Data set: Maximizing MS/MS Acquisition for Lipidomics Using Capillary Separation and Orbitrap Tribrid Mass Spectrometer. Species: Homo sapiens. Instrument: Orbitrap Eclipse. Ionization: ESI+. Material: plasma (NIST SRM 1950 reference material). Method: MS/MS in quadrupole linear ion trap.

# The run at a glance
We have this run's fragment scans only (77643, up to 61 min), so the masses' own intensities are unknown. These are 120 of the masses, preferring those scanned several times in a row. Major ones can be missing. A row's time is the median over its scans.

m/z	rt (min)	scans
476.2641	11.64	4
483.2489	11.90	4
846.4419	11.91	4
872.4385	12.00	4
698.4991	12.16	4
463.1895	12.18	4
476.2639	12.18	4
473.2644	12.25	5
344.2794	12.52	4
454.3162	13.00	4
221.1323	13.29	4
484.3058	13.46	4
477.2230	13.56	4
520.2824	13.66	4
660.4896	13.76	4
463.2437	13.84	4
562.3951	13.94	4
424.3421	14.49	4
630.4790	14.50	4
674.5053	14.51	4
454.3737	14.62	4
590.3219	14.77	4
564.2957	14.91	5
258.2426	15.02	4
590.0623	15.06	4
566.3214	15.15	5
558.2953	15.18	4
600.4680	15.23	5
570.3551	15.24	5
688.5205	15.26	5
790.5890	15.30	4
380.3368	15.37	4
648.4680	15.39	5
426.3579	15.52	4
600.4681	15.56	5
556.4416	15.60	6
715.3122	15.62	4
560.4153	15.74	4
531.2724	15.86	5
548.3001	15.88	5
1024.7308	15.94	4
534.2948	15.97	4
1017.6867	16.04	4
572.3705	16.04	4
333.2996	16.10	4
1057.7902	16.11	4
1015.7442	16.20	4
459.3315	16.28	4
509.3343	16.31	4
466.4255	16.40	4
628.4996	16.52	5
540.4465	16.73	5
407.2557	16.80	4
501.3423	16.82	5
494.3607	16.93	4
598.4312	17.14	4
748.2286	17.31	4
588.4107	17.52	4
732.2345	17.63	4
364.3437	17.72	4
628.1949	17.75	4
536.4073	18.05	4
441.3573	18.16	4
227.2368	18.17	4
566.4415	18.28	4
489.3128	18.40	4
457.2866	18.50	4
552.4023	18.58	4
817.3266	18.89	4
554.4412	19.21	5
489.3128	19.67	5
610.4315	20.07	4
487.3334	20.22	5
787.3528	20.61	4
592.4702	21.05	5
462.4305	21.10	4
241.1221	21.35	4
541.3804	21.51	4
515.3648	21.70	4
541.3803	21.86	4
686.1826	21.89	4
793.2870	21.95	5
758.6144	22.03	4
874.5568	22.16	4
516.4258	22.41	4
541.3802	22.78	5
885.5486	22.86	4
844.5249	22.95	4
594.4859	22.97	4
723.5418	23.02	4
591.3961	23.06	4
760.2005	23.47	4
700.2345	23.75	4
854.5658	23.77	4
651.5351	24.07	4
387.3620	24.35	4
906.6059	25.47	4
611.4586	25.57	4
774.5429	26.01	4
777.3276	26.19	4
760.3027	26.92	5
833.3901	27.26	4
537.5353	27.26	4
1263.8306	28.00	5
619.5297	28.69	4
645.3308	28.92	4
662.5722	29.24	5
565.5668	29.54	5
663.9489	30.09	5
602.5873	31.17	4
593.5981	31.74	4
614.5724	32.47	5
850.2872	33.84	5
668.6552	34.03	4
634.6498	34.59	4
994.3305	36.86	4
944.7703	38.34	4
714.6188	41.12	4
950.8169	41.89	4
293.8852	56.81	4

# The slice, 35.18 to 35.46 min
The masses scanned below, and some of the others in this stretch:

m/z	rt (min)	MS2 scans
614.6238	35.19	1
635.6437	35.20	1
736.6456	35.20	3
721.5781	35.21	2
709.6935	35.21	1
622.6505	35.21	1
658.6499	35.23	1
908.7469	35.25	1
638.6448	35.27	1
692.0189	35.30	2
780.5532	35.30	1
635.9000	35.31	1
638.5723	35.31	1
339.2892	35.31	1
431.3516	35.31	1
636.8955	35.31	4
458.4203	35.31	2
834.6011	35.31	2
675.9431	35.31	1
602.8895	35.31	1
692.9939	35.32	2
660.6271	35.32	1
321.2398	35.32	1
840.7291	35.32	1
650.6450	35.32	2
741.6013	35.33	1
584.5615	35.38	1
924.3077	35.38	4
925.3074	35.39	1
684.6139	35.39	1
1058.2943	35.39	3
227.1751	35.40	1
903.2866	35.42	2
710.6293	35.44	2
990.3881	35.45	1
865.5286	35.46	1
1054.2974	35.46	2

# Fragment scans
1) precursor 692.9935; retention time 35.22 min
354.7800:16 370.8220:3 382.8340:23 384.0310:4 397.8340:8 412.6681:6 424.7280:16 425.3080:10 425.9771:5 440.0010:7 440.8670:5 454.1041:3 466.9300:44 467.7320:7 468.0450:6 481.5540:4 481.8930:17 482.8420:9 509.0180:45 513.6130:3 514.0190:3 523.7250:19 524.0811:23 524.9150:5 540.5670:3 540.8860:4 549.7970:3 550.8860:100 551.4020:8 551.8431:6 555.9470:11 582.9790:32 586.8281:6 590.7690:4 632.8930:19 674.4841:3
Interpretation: Reads as inorganic or metal-containing ion.

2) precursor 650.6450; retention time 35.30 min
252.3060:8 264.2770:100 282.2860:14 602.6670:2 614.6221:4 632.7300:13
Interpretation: Composition C42H84NO3+; not identified further. This scan alone may not settle the call. Much of the strong signal is not assigned to this ion.

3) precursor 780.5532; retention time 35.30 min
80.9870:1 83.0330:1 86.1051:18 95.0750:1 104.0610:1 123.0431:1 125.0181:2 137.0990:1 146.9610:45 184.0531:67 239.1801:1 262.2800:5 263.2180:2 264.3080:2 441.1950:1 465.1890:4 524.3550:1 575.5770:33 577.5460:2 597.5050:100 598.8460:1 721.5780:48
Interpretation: Ion formula probably C42H80NNaO8P+. This ion alone may not settle the call.

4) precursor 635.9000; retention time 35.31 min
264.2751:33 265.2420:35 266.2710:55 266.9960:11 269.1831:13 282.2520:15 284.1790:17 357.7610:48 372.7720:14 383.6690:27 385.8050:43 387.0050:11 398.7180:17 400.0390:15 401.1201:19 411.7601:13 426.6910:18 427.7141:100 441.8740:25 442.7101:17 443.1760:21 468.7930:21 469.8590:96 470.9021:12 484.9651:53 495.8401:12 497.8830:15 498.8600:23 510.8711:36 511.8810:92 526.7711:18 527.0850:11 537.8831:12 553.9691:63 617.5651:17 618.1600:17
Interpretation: Reads as inorganic or metal-containing ion.

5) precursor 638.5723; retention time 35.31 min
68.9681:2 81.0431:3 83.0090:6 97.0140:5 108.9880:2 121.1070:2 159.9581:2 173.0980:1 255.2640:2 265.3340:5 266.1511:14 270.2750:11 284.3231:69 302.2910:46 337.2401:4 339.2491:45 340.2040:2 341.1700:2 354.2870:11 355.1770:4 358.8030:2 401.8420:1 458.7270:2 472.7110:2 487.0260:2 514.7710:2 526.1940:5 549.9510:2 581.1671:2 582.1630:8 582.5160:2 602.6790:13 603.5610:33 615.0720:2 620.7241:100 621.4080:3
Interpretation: Ion formula probably C39H76NO5+. This scan alone may not settle the call. Much of the strong signal is not assigned to this ion.

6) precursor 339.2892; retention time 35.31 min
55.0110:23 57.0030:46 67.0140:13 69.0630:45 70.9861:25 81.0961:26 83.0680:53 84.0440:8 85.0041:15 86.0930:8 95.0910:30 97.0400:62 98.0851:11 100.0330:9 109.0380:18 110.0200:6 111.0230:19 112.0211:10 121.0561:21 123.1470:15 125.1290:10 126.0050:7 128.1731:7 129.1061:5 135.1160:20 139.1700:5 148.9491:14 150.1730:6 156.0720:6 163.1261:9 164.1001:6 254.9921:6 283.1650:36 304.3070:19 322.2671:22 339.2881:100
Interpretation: No confident formula. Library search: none.

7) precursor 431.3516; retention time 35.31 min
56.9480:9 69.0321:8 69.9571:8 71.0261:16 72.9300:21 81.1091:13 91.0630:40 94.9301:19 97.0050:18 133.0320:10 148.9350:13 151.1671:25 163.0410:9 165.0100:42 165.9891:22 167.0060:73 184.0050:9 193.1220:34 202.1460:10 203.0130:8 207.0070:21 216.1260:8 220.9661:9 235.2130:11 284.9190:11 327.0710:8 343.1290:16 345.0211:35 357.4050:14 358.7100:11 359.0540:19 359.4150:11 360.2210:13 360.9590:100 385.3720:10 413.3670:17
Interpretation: Ion formula probably C28H47O3+. This scan alone may not settle the call. Much of the strong signal is not assigned to this ion.

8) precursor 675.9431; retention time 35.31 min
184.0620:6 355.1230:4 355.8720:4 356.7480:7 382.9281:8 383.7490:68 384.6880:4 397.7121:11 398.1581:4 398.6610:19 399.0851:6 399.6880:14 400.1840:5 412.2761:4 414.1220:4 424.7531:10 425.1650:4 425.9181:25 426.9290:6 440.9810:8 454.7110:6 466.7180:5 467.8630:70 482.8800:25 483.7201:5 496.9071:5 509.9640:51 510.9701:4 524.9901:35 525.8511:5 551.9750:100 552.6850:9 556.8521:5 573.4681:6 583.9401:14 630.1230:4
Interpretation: Reads as inorganic or metal-containing ion.

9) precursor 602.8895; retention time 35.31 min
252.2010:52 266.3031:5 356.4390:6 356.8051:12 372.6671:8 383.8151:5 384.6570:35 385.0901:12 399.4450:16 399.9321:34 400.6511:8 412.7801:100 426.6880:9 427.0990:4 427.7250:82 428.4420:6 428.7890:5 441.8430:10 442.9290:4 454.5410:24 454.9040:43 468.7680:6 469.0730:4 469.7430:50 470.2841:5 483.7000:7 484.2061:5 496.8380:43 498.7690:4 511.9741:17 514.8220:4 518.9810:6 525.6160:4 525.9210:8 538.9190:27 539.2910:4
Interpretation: Reads as inorganic or metal-containing ion.

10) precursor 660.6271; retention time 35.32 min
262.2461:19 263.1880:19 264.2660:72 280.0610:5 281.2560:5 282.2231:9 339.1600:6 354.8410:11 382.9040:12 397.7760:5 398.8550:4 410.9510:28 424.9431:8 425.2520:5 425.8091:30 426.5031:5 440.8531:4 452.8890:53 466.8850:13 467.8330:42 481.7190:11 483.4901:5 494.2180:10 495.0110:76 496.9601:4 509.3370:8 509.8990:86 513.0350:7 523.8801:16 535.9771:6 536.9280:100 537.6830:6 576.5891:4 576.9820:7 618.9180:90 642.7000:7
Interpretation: Reads as inorganic or metal-containing ion.

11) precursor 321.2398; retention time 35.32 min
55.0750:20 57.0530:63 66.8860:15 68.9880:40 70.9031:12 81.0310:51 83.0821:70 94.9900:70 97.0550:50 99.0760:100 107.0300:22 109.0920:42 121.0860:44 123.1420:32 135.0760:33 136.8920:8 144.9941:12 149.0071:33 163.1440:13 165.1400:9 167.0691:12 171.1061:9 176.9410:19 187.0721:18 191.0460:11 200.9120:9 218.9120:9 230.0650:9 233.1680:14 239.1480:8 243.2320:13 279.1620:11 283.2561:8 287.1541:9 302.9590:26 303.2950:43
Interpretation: No confident formula. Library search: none.

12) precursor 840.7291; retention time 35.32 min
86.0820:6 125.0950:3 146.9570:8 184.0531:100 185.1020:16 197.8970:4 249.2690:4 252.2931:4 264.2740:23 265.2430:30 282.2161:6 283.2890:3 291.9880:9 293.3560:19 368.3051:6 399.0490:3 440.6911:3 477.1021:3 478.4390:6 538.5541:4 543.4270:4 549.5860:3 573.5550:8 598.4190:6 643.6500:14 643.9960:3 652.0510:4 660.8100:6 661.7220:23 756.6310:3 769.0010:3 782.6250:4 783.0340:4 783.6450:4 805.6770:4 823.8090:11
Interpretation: Ion formula probably C50H98NO8+.

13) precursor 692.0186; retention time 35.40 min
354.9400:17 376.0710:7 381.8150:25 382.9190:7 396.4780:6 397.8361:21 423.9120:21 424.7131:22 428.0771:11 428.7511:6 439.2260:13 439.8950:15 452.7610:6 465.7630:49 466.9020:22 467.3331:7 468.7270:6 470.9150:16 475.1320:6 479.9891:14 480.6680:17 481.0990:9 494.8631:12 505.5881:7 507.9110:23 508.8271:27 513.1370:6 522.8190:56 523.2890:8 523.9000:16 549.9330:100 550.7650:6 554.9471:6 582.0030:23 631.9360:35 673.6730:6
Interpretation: Reads as inorganic or metal-containing ion.

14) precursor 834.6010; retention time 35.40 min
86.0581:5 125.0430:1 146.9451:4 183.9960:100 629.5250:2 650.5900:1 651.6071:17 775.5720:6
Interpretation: Ion formula probably C48H85NO8P+. This scan alone may not settle the call.

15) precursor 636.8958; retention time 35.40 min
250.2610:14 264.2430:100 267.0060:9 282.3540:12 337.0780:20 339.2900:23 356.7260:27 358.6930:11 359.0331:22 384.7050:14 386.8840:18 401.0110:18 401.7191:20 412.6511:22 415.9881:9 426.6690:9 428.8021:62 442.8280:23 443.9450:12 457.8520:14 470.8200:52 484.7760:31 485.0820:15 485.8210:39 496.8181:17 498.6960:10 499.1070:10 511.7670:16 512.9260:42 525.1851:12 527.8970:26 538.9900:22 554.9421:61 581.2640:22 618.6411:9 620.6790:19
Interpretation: Reads as inorganic or metal-containing ion.

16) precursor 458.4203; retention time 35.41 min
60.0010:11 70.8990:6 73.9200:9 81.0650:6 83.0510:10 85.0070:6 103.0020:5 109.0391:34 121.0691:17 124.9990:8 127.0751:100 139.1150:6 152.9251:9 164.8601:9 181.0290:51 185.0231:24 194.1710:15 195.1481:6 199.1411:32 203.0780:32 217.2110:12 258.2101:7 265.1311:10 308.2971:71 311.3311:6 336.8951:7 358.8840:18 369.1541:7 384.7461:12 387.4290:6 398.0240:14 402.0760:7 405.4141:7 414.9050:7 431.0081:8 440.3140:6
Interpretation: Ion formula probably C27H56NO4+. Much of the strong signal is not assigned to this ion.

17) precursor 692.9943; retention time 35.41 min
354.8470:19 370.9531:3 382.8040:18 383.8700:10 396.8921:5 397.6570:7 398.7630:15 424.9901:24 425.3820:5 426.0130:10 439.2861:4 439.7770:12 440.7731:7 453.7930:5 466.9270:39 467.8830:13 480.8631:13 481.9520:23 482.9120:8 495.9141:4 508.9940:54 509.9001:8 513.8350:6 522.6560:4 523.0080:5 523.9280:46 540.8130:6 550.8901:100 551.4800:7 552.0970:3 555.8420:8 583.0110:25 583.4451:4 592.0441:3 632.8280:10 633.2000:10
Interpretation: Reads as inorganic or metal-containing ion.

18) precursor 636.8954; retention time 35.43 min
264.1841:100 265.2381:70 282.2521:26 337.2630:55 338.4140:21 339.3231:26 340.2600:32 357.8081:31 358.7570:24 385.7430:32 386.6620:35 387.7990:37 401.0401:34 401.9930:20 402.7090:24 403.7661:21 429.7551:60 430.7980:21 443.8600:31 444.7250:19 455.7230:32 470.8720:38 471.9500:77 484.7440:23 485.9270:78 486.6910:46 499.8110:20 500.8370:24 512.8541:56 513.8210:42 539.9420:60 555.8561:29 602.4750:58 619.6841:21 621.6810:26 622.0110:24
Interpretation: Reads as inorganic or metal-containing ion.

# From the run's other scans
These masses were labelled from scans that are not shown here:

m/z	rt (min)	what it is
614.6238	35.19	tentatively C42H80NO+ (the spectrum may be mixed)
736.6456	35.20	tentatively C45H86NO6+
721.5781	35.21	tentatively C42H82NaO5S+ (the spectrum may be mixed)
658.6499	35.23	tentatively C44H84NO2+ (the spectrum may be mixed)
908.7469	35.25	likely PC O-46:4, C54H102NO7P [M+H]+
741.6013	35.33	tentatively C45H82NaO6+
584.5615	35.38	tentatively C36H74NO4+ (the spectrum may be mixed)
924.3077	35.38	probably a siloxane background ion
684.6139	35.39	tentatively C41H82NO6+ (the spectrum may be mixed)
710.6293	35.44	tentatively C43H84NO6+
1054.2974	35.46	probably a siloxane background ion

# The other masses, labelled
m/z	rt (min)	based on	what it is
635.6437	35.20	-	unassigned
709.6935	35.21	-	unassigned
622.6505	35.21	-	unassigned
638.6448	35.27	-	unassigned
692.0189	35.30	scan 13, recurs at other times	probably an inorganic or metal-containing ion (perhaps background, or a peak's tail)
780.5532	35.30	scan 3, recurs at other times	tentatively C42H80NNaO8P+ (perhaps background, or a peak's tail)
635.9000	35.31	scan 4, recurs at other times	probably an inorganic or metal-containing ion (perhaps background, or a peak's tail)
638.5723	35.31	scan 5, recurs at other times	tentatively C39H76NO5+ (the spectrum may be mixed) (perhaps background, or a peak's tail)
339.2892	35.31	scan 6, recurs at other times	unassigned (perhaps background, or a peak's tail)
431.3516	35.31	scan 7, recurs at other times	tentatively C28H47O3+ (the spectrum may be mixed) (perhaps background, or a peak's tail)
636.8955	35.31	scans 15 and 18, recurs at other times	probably an inorganic or metal-containing ion (perhaps background, or a peak's tail)
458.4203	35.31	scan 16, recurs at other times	tentatively C27H56NO4+ (the spectrum may be mixed) (perhaps background, or a peak's tail)
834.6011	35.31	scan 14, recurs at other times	tentatively C48H85NO8P+ (perhaps background, or a peak's tail)
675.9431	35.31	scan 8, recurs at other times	probably an inorganic or metal-containing ion (perhaps background, or a peak's tail)
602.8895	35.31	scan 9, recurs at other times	probably an inorganic or metal-containing ion (perhaps background, or a peak's tail)
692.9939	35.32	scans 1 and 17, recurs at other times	probably an inorganic or metal-containing ion (perhaps background, or a peak's tail)
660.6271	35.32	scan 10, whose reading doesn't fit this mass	unassigned
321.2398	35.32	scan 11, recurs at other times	unassigned (perhaps background, or a peak's tail)
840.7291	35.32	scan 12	tentatively C50H98NO8+
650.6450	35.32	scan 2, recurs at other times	probably C42H84NO3+ (the spectrum may be mixed) (perhaps background, or a peak's tail)
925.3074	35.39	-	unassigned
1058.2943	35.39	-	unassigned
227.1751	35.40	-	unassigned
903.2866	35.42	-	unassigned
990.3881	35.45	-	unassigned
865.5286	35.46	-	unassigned